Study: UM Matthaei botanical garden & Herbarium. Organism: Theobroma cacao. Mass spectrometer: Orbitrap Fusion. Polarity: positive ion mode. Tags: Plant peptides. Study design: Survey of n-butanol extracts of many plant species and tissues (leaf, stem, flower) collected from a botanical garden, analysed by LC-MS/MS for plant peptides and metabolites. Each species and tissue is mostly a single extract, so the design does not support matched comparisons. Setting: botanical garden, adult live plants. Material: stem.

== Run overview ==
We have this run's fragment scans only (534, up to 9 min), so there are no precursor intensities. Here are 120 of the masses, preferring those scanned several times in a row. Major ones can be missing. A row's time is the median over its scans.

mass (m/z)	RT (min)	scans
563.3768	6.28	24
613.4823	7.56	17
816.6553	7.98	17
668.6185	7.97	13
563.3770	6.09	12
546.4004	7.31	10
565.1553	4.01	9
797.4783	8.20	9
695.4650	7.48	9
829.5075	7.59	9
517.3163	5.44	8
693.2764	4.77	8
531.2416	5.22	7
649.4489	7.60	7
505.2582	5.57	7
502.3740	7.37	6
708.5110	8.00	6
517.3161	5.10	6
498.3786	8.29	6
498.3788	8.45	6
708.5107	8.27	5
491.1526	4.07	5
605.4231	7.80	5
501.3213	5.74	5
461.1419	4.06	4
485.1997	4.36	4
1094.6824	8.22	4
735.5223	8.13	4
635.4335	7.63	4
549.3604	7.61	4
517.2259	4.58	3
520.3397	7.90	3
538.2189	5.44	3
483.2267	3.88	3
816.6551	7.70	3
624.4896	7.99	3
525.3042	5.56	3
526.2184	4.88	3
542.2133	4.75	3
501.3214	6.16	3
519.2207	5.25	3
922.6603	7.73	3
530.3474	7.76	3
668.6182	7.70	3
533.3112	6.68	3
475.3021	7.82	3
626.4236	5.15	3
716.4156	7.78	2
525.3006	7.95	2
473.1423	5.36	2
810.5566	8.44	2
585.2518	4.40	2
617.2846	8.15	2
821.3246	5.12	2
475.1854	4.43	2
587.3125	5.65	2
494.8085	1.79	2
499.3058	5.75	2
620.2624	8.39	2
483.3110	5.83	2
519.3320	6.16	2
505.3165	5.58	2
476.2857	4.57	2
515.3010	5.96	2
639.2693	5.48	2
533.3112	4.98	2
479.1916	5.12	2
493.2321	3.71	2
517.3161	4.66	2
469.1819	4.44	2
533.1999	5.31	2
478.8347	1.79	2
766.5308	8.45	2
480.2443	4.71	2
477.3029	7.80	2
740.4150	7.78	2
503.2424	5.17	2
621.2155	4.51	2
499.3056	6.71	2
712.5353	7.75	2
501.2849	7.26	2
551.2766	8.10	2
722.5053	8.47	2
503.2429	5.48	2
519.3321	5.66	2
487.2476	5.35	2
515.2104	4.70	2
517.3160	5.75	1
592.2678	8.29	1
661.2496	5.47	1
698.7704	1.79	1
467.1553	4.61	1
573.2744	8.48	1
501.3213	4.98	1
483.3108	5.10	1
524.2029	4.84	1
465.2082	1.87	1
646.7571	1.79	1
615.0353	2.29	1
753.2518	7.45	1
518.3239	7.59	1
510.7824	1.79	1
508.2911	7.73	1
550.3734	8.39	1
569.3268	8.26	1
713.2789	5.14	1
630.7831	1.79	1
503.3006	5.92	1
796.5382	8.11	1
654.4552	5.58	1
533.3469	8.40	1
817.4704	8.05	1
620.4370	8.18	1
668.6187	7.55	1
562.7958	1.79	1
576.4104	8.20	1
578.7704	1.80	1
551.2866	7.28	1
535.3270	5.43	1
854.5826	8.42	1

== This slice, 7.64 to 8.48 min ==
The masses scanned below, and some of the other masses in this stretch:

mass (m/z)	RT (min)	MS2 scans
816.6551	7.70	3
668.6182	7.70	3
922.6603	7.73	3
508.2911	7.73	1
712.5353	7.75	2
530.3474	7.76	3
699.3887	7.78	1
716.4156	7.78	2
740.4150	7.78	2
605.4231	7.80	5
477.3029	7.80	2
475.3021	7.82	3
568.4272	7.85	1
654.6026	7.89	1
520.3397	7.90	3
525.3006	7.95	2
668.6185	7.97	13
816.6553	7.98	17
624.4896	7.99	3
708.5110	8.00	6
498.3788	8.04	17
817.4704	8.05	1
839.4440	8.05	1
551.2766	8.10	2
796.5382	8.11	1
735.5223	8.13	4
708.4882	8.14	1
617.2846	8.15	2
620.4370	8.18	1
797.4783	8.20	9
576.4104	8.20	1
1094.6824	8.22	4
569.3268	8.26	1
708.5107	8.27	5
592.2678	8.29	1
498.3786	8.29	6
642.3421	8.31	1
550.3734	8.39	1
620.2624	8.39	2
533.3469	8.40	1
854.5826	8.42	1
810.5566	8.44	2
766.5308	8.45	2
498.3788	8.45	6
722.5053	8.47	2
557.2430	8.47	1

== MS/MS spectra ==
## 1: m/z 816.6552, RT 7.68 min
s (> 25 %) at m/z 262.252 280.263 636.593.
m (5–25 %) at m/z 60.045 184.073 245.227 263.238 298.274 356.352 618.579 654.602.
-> Ion C46H90NO10+, likely [M+H]+ of C46H89NO10; structure open.
Assigned peaks: 654.602: C40H80NO5+ | 636.593: C40H78NO4+ | 356.352: C22H46NO2+ | 298.274: C18H36NO2+ | 280.263: C18H34NO+ | 263.238: C18H31O+ | 262.252: C18H32N+ | 245.227: C18H29+ | 60.045: C2H6NO+

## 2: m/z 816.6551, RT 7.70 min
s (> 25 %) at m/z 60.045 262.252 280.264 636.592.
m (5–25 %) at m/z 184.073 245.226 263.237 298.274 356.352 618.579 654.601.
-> Ion C46H90NO10+, likely [M+H]+ of C46H89NO10; structure open.
Assigned peaks: 654.601: C40H80NO5+ | 636.592: C40H78NO4+ | 618.579: C40H76NO3+ | 356.352: C22H46NO2+ | 298.274: C18H36NO2+ | 280.264: C18H34NO+ | 263.237: C18H31O+ | 262.252: C18H32N+ | 245.226: C18H29+ | 60.045: C2H6NO+

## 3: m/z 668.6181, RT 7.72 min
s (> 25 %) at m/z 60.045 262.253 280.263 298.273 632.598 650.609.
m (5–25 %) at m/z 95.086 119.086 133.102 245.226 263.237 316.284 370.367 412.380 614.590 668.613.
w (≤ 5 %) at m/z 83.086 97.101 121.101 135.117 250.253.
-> Ion C41H82NO5+, likely [M+H]+ of C41H81NO5; structure open.
Assigned peaks: 668.613: C41H82NO5+ (precursor) | 650.609: C41H80NO4+ | 632.598: C41H78NO3+ | 614.590: C41H76NO2+ | 412.380: C25H50NO3+ | 370.367: C23H48NO2+ | 316.284: C18H38NO3+ | 298.273: C18H36NO2+ | 280.263: C18H34NO+ | 263.237: C18H31O+ | 262.253: C18H32N+ | 250.253: C17H32N+ | 245.226: C18H29+ | 135.117: C10H15+ | 133.102: C10H13+ | 121.101: C9H13+ | 119.086: C9H11+ | 97.101: C7H13+ | 95.086: C7H11+ | 83.086: C6H11+ | 60.045: C2H6NO+

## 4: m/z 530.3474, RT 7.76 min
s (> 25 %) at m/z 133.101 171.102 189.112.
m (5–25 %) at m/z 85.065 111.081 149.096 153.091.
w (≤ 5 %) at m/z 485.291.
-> Ion C31H48NO6+, likely [M+NH4]+ of C31H44O6; structure open. Class: Benzene and substituted derivatives.
Assigned peaks: 485.291: C29H41O6+ | 189.112: C9H17O4+ | 171.102: C9H15O3+ | 153.091: C9H13O2+ | 149.096: C10H13O+ | 133.101: C10H13+ | 111.081: C7H11O+ | 85.065: C5H9O+

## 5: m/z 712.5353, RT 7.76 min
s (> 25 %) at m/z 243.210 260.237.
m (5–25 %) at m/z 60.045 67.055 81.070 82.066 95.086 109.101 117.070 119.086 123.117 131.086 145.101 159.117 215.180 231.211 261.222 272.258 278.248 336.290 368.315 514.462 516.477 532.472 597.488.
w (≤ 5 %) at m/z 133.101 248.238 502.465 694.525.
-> Tentatively the lipid HexCer 34:3;O3 (C40H73NO9, [M+H]+).
Assigned peaks: 694.525: C40H72NO8+ | 597.488: C39H65O4+ | 532.472: C34H62NO3+ | 516.477: C34H62NO2+ | 514.462: C34H60NO2+ | 502.465: C33H60NO2+ | 368.315: C22H42NO3+ | 336.290: C21H38NO2+ | 278.248: C18H32NO+ | 272.258: C16H34NO2+ | 261.222: C18H29O+ | 260.237: C18H30N+ | 248.238: C17H30N+ | 243.210: C18H27+ | 231.211: C17H27+ | 215.180: C16H23+ | 159.117: C12H15+ | 145.101: C11H13+ | 133.101: C10H13+ | 131.086: C10H11+ | 123.117: C9H15+ | 119.086: C9H11+ | 117.070: C9H9+ | 109.101: C8H13+ | 95.086: C7H11+ | 82.066: C5H8N+ | 81.070: C6H9+ | 67.055: C5H7+ | 60.045: C2H6NO+

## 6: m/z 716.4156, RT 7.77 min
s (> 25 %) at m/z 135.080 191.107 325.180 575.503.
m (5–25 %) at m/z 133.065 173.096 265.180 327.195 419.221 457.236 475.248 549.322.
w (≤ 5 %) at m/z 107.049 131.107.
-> Tentatively CCCCOCC(O)COc1ccc(C(C)(C)c2ccc(OCC(O)COc3ccc(C(C)(C)c4ccc(OCC5CO5)cc4)cc3)cc2)cc1 or a related isomer (C43H54O8, [M+NH4]+).
Possible structures for C43H54O8 [M+NH4]+ (probability): CCCCOCC(O)COc1ccc(C(C)(C)c2ccc(OCC(O)COc3ccc(C(C)(C)c4ccc(OCC5CO5)cc4)cc3)cc2)cc1 0.37 | CC(C)COCC(O)COc1ccc(C(C)(C)c2ccc(OCC(O)COc3ccc(C(C)(C)c4ccc(OCC5CO5)cc4)cc3)cc2)cc1 0.15 | other 0.48
Assigned peaks: 549.322: C34H45O6+ | 475.248: C30H35O5+ | 457.236: C30H33O4+ | 419.221: C27H31O4+ | 327.195: C21H27O3+ | 325.180: C21H25O3+ | 265.180: C16H25O3+ | 191.107: C12H15O2+ | 173.096: C12H13O+ | 135.080: C9H11O+ | 133.065: C9H9O+ | 131.107: C7H15O2+ | 107.049: C7H7O+

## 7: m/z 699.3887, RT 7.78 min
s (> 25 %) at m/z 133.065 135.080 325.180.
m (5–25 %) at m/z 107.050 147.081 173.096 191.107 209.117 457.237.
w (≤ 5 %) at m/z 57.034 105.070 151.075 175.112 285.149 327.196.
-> Elutes with scan 6, and together they fit one molecule, C43H54O8, as [M+NH4]+ there and [M+H]+ here. Tentatively CCCCOCC(O)COc1ccc(C(C)(C)c2ccc(OCC(O)COc3ccc(C(C)(C)c4ccc(OCC5CO5)cc4)cc3)cc2)cc1 or a related isomer (C43H54O8, [M+H]+). Class: Benzene and substituted derivatives.
Possible structures for C43H54O8 [M+H]+ (probability): CCCCOCC(O)COc1ccc(C(C)(C)c2ccc(OCC(O)COc3ccc(C(C)(C)c4ccc(OCC5CO5)cc4)cc3)cc2)cc1 0.40 | CC(C)COCC(O)COc1ccc(C(C)(C)c2ccc(OCC(O)COc3ccc(C(C)(C)c4ccc(OCC5CO5)cc4)cc3)cc2)cc1 0.12 | other 0.48
Assigned peaks: 457.237: C30H33O4+ | 327.196: C21H27O3+ | 325.180: C21H25O3+ | 285.149: C18H21O3+ | 209.117: C12H17O3+ | 191.107: C12H15O2+ | 175.112: C12H15O+ | 173.096: C12H13O+ | 151.075: C9H11O2+ | 147.081: C10H11O+ | 135.080: C9H11O+ | 133.065: C9H9O+ | 107.050: C7H7O+ | 105.070: C8H9+ | 57.034: C3H5O+

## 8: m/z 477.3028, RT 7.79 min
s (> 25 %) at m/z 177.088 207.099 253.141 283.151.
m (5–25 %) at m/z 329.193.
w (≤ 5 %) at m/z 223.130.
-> No confident match or formula.

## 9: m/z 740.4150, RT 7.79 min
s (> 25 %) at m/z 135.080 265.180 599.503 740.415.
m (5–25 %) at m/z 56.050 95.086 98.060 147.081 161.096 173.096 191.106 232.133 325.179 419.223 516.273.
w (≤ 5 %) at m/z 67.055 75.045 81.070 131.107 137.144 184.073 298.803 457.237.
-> Ion formula probably C45H58NO8+.
Assigned peaks: 740.415: C45H58NO8+ (precursor) | 516.273: C32H38NO5+ | 457.237: C30H33O4+ | 419.223: C27H31O4+ | 325.179: C21H25O3+ | 265.180: C16H25O3+ | 232.133: C14H18NO2+ | 191.106: C12H15O2+ | 173.096: C12H13O+ | 161.096: C11H13O+ | 147.081: C10H11O+ | 135.080: C9H11O+ | 131.107: C7H15O2+ | 98.060: C5H8NO+ | 95.086: C7H11+ | 81.070: C6H9+ | 75.045: C3H7O2+ | 67.055: C5H7+ | 56.050: C3H6N+

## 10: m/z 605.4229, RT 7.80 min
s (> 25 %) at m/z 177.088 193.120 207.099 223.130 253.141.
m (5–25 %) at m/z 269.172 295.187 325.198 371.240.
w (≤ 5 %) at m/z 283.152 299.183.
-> Tentative formulas, best first: C30H62NaO10+, score 0.11.

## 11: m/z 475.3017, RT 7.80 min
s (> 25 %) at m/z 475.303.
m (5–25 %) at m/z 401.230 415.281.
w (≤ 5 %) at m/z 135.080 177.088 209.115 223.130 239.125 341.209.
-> Ion C26H44NaO6+, likely [M+Na]+ of C26H44O6; structure open.
Assigned peaks: 475.303: C26H44NaO6+ (precursor) | 415.281: C24H40NaO4+ | 401.230: C22H34NaO5+ | 341.209: C20H30NaO3+ | 239.125: C11H20NaO4+ | 223.130: C11H20NaO3+ | 209.115: C10H18NaO3+ | 177.088: C9H14NaO2+ | 135.080: C9H11O+

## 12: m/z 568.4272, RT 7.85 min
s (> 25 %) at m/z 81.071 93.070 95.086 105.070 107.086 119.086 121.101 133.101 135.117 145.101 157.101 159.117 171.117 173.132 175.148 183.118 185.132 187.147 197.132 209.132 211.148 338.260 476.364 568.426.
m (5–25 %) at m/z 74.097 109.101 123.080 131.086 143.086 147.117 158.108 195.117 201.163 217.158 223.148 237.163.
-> By mass alone: 173.132 C13H17+, 171.117 C13H15+, 159.117 C12H15+, 157.101 C12H13+, 147.117 C11H15+, 145.101 C11H13+, 143.086 C11H11+, 135.117 C10H15+, 133.101 C10H13+, 131.086 C10H11+, 121.101 C9H13+, 119.086 C9H11+, 109.101 C8H13+, 107.086 C8H11+, 105.070 C8H9+, 95.086 C7H11+, 93.070 C7H9+, 81.071 C6H9+, 74.097 C4H12N+. Tentative formulas, best first: C36H59NO2P+, score 0.12.

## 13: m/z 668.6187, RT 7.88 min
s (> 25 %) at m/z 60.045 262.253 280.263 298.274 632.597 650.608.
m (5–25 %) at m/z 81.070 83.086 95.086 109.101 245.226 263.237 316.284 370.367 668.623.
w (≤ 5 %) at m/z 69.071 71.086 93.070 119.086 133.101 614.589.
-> Ion C41H82NO5+, likely [M+H]+ of C41H81NO5; structure open.
Assigned peaks: 668.623: C41H82NO5+ (precursor) | 650.608: C41H80NO4+ | 632.597: C41H78NO3+ | 614.589: C41H76NO2+ | 370.367: C23H48NO2+ | 316.284: C18H38NO3+ | 298.274: C18H36NO2+ | 280.263: C18H34NO+ | 263.237: C18H31O+ | 262.253: C18H32N+ | 245.226: C18H29+ | 133.101: C10H13+ | 119.086: C9H11+ | 109.101: C8H13+ | 95.086: C7H11+ | 93.070: C7H9+ | 83.086: C6H11+ | 81.070: C6H9+ | 71.086: C5H11+ | 69.071: C5H9+ | 60.045: C2H6NO+

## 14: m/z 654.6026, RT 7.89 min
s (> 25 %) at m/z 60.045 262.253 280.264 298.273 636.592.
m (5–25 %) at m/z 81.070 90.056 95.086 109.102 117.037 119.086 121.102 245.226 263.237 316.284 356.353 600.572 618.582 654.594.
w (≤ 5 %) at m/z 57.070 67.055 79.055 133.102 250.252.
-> Ion formula C40H80NO5+; adduct and structure open.
Assigned peaks: 636.592: C40H78NO4+ | 618.582: C40H76NO3+ | 600.572: C40H74NO2+ | 356.353: C22H46NO2+ | 316.284: C18H38NO3+ | 298.273: C18H36NO2+ | 280.264: C18H34NO+ | 263.237: C18H31O+ | 262.253: C18H32N+ | 250.252: C17H32N+ | 245.226: C18H29+ | 133.102: C10H13+ | 121.102: C9H13+ | 119.086: C9H11+ | 109.102: C8H13+ | 95.086: C7H11+ | 90.056: C3H8NO2+ | 81.070: C6H9+ | 79.055: C6H7+ | 67.055: C5H7+ | 60.045: C2H6NO+ | 57.070: C4H9+

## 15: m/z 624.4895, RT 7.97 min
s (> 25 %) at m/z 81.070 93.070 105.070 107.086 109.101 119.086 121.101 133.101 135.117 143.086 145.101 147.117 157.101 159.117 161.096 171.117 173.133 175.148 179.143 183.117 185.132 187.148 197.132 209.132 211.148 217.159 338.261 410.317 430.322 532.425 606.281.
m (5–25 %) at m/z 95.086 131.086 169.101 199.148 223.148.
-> By mass alone: 173.133 C13H17+, 171.117 C13H15+, 169.101 C13H13+, 159.117 C12H15+, 157.101 C12H13+, 147.117 C11H15+, 145.101 C11H13+, 143.086 C11H11+, 135.117 C10H15+, 133.101 C10H13+, 131.086 C10H11+, 121.101 C9H13+, 119.086 C9H11+, 109.101 C8H13+, 107.086 C8H11+, 105.070 C8H9+, 95.086 C7H11+, 93.070 C7H9+, 81.070 C6H9+.

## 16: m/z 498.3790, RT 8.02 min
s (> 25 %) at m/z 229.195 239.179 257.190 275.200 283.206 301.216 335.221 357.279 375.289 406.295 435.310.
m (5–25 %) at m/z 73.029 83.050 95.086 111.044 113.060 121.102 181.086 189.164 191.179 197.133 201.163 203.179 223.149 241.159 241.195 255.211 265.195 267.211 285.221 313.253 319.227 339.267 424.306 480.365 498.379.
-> Ion C28H52NO6+, likely [M+NH4]+ of C28H48O6; structure open. Some main peaks are unassigned, so the spectrum may be mixed.

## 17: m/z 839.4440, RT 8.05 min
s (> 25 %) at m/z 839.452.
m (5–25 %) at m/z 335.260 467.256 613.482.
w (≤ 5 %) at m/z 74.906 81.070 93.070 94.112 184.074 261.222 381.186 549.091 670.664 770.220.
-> By mass alone: 93.070 C7H9+, 81.070 C6H9+.

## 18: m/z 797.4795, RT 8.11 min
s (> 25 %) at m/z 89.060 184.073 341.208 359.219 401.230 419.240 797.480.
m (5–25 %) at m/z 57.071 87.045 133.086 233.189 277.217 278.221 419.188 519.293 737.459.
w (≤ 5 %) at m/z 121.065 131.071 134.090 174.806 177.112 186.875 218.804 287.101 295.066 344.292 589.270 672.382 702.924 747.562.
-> Neutral losses: C2H4O2 to 737.459. By mass alone: 131.071 C6H11O3+, 89.060 C4H9O2+, 87.045 C4H7O2+, 57.071 C4H9+. Often a marker: 89.060 (polyethylene glycol unit); isomers are possible.

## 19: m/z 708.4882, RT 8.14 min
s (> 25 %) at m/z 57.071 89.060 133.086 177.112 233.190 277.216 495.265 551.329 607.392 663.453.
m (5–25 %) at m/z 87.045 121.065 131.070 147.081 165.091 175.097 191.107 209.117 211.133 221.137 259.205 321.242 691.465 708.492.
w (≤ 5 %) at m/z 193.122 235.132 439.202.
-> Ion formula C36H70NO12+; adduct and structure open.
Assigned peaks: 708.492: C36H70NO12+ (precursor) | 691.465: C36H67O12+ | 321.242: C20H33O3+ | 277.216: C18H29O2+ | 259.205: C18H27O+ | 233.190: C16H25O+ | 221.137: C10H21O5+ | 211.133: C12H19O3+ | 209.117: C12H17O3+ | 193.122: C12H17O2+ | 191.107: C12H15O2+ | 177.112: C8H17O4+ | 175.097: C8H15O4+ | 165.091: C10H13O2+ | 147.081: C10H11O+ | 133.086: C6H13O3+ | 131.070: C6H11O3+ | 121.065: C8H9O+ | 89.060: C4H9O2+ | 87.045: C4H7O2+ | 57.071: C4H9+

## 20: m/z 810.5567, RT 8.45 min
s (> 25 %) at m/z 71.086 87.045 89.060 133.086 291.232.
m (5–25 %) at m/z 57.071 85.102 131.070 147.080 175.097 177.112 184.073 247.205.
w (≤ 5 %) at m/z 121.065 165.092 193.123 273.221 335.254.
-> Ion C41H80NO14+, likely [M+NH4]+ of C41H76O14; structure open.
Possible structures for C41H76O14 [M+NH4]+ (probability): CCCCCCCCCc1ccc(OCCOCCOCCOCCOCCOCCOCCOCCOCCOCCOCCOCCOCCO)cc1 0.46 | CCCCCCC(C)(C)c1ccc(OCCOCCOCCOCCOCCOCCOCCOCCOCCOCCOCCOCCOCCO)cc1 0.07 | CCC(C)CCC(CC)c1ccc(OCCOCCOCCOCCOCCOCCOCCOCCOCCOCCOCCOCCOCCO)cc1 0.05 | CCCCCC(C)(CC)c1ccc(OCCOCCOCCOCCOCCOCCOCCOCCOCCOCCOCCOCCOCCO)cc1 0.04 | other 0.38
Assigned peaks: 291.232: C19H31O2+ | 273.221: C19H29O+ | 247.205: C17H27O+ | 193.123: C12H17O2+ | 177.112: C8H17O4+ | 175.097: C8H15O4+ | 165.092: C10H13O2+ | 147.080: C10H11O+ | 133.086: C6H13O3+ | 131.070: C6H11O3+ | 121.065: C8H9O+ | 89.060: C4H9O2+ | 87.045: C4H7O2+ | 85.102: C6H13+ | 71.086: C5H11+ | 57.071: C4H9+

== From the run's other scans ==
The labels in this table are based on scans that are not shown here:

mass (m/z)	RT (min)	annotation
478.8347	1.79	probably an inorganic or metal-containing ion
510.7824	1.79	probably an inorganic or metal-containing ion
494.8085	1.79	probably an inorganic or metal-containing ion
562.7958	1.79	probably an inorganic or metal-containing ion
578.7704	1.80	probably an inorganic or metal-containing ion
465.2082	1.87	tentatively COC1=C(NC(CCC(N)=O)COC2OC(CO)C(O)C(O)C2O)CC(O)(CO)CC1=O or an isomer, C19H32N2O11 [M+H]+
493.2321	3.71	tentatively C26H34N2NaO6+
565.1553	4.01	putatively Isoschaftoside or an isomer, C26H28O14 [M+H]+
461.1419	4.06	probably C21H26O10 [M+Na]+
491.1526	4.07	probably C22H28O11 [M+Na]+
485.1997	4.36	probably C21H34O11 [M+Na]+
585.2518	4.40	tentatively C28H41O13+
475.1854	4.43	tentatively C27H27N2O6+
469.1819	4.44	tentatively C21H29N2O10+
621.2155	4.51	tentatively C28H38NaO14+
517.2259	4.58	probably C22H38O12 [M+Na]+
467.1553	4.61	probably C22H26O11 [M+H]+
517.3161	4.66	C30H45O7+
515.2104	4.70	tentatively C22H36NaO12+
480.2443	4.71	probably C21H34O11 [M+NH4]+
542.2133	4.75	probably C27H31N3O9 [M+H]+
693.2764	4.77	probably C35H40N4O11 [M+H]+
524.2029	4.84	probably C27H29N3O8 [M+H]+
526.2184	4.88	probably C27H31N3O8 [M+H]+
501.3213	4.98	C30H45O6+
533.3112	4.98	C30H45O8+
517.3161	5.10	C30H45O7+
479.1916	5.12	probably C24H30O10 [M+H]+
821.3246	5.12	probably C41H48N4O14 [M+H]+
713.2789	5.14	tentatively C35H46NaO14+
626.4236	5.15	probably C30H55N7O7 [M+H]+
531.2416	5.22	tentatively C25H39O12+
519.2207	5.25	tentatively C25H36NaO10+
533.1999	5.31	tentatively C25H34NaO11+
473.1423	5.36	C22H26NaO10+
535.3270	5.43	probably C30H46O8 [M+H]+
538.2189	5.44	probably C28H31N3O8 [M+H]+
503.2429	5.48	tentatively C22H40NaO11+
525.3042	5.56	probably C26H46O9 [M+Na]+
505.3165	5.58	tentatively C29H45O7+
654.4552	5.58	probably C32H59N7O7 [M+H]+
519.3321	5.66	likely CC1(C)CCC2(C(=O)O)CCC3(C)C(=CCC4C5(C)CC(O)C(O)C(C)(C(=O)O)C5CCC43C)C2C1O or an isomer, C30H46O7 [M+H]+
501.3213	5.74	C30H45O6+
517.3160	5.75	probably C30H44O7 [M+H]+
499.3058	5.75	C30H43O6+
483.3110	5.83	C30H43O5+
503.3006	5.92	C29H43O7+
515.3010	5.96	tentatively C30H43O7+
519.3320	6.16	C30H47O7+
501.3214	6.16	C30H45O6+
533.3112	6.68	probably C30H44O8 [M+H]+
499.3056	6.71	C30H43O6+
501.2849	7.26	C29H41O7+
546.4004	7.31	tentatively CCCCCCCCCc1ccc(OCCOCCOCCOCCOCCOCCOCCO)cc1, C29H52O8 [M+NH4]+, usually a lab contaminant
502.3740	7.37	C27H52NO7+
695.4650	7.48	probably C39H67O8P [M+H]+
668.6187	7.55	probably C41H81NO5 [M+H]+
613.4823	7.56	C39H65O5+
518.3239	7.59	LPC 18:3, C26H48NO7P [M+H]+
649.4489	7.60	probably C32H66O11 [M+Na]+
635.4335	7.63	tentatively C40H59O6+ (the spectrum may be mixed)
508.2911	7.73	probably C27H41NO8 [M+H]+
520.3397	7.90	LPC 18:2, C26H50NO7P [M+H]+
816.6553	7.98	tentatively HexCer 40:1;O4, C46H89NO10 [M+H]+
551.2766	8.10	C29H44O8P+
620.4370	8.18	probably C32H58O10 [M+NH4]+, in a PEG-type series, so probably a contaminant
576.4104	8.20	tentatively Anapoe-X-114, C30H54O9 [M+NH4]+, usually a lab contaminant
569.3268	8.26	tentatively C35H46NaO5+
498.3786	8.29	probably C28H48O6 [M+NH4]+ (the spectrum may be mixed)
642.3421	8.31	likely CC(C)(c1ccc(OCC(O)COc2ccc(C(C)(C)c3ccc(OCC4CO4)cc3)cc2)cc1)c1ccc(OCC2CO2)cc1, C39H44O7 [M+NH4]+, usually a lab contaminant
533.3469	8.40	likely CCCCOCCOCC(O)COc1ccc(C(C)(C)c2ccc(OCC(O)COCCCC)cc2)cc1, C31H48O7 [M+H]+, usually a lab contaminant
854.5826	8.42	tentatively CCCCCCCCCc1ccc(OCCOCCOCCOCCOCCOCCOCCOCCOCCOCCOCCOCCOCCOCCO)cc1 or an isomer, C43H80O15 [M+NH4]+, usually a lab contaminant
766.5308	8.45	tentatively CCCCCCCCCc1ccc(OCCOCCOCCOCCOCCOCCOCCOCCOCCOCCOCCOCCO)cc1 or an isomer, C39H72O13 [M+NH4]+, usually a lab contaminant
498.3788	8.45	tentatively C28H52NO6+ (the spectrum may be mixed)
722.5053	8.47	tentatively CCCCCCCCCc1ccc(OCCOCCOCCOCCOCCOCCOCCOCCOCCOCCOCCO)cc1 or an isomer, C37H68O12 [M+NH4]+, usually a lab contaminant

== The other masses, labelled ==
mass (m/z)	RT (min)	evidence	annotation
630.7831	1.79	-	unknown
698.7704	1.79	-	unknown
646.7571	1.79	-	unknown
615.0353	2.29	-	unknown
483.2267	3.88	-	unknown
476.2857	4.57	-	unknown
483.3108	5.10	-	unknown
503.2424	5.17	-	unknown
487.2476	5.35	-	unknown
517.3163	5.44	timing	probably [M+H-H2O]+ of the molecule that gives 535.3270 (C30H46O8)
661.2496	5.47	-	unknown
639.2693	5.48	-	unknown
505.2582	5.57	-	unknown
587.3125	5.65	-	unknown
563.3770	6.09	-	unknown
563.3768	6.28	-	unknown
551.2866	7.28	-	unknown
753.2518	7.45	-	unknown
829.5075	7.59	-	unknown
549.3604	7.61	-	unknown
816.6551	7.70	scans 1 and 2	probably C46H89NO10 [M+H]+
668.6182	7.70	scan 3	probably C41H81NO5 [M+H]+
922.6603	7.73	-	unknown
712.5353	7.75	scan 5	tentatively HexCer 34:3;O3, C40H73NO9 [M+H]+
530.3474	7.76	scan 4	probably C31H44O6 [M+NH4]+
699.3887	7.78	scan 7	tentatively CCCCOCC(O)COc1ccc(C(C)(C)c2ccc(OCC(O)COc3ccc(C(C)(C)c4ccc(OCC5CO5)cc4)cc3)cc2)cc1 or an isomer, C43H54O8 [M+H]+
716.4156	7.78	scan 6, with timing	probably [M+NH4]+ of the molecule that gives 699.3887 (C43H54O8)
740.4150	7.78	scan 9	tentatively C45H58NO8+
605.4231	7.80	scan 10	unknown
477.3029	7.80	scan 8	unknown
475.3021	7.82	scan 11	probably C26H44O6 [M+Na]+
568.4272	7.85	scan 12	unknown
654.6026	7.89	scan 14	C40H80NO5+
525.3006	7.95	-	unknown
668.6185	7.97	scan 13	probably C41H81NO5 [M+H]+
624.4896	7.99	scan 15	unknown
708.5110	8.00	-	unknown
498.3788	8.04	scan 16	probably C28H48O6 [M+NH4]+ (the spectrum may be mixed)
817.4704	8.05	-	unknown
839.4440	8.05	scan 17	unknown
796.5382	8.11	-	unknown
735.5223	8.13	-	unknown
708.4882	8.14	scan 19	C36H70NO12+, in a PEG-type series, so probably a contaminant
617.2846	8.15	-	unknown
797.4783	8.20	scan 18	unknown
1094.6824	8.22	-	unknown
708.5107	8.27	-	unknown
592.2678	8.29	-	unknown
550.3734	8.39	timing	probably [M+NH4]+ of the molecule that gives 533.3469 (C31H48O7), usually a lab contaminant
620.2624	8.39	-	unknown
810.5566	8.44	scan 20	probably C41H76O14 [M+NH4]+
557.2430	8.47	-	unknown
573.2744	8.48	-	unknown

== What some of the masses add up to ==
- At 5.43 min, 2 masses probably come from one molecule, C30H46O8: 535.3270 [M+H]+ and 517.3163 [M+H-H2O]+.
- At 7.78 min, 2 masses probably come from one molecule, tentatively CCCCOCC(O)COc1ccc(C(C)(C)c2ccc(OCC(O)COc3ccc(C(C)(C)c4ccc(OCC5CO5)cc4)cc3)cc2)cc1 or an isomer (C43H54O8): 699.3887 [M+H]+ and 716.4156 [M+NH4]+.
- At 8.40 min, 2 masses probably come from one molecule, likely CCCCOCCOCC(O)COc1ccc(C(C)(C)c2ccc(OCC(O)COCCCC)cc2)cc1 (C31H48O7), usually a lab contaminant: 533.3469 [M+H]+ and 550.3734 [M+NH4]+.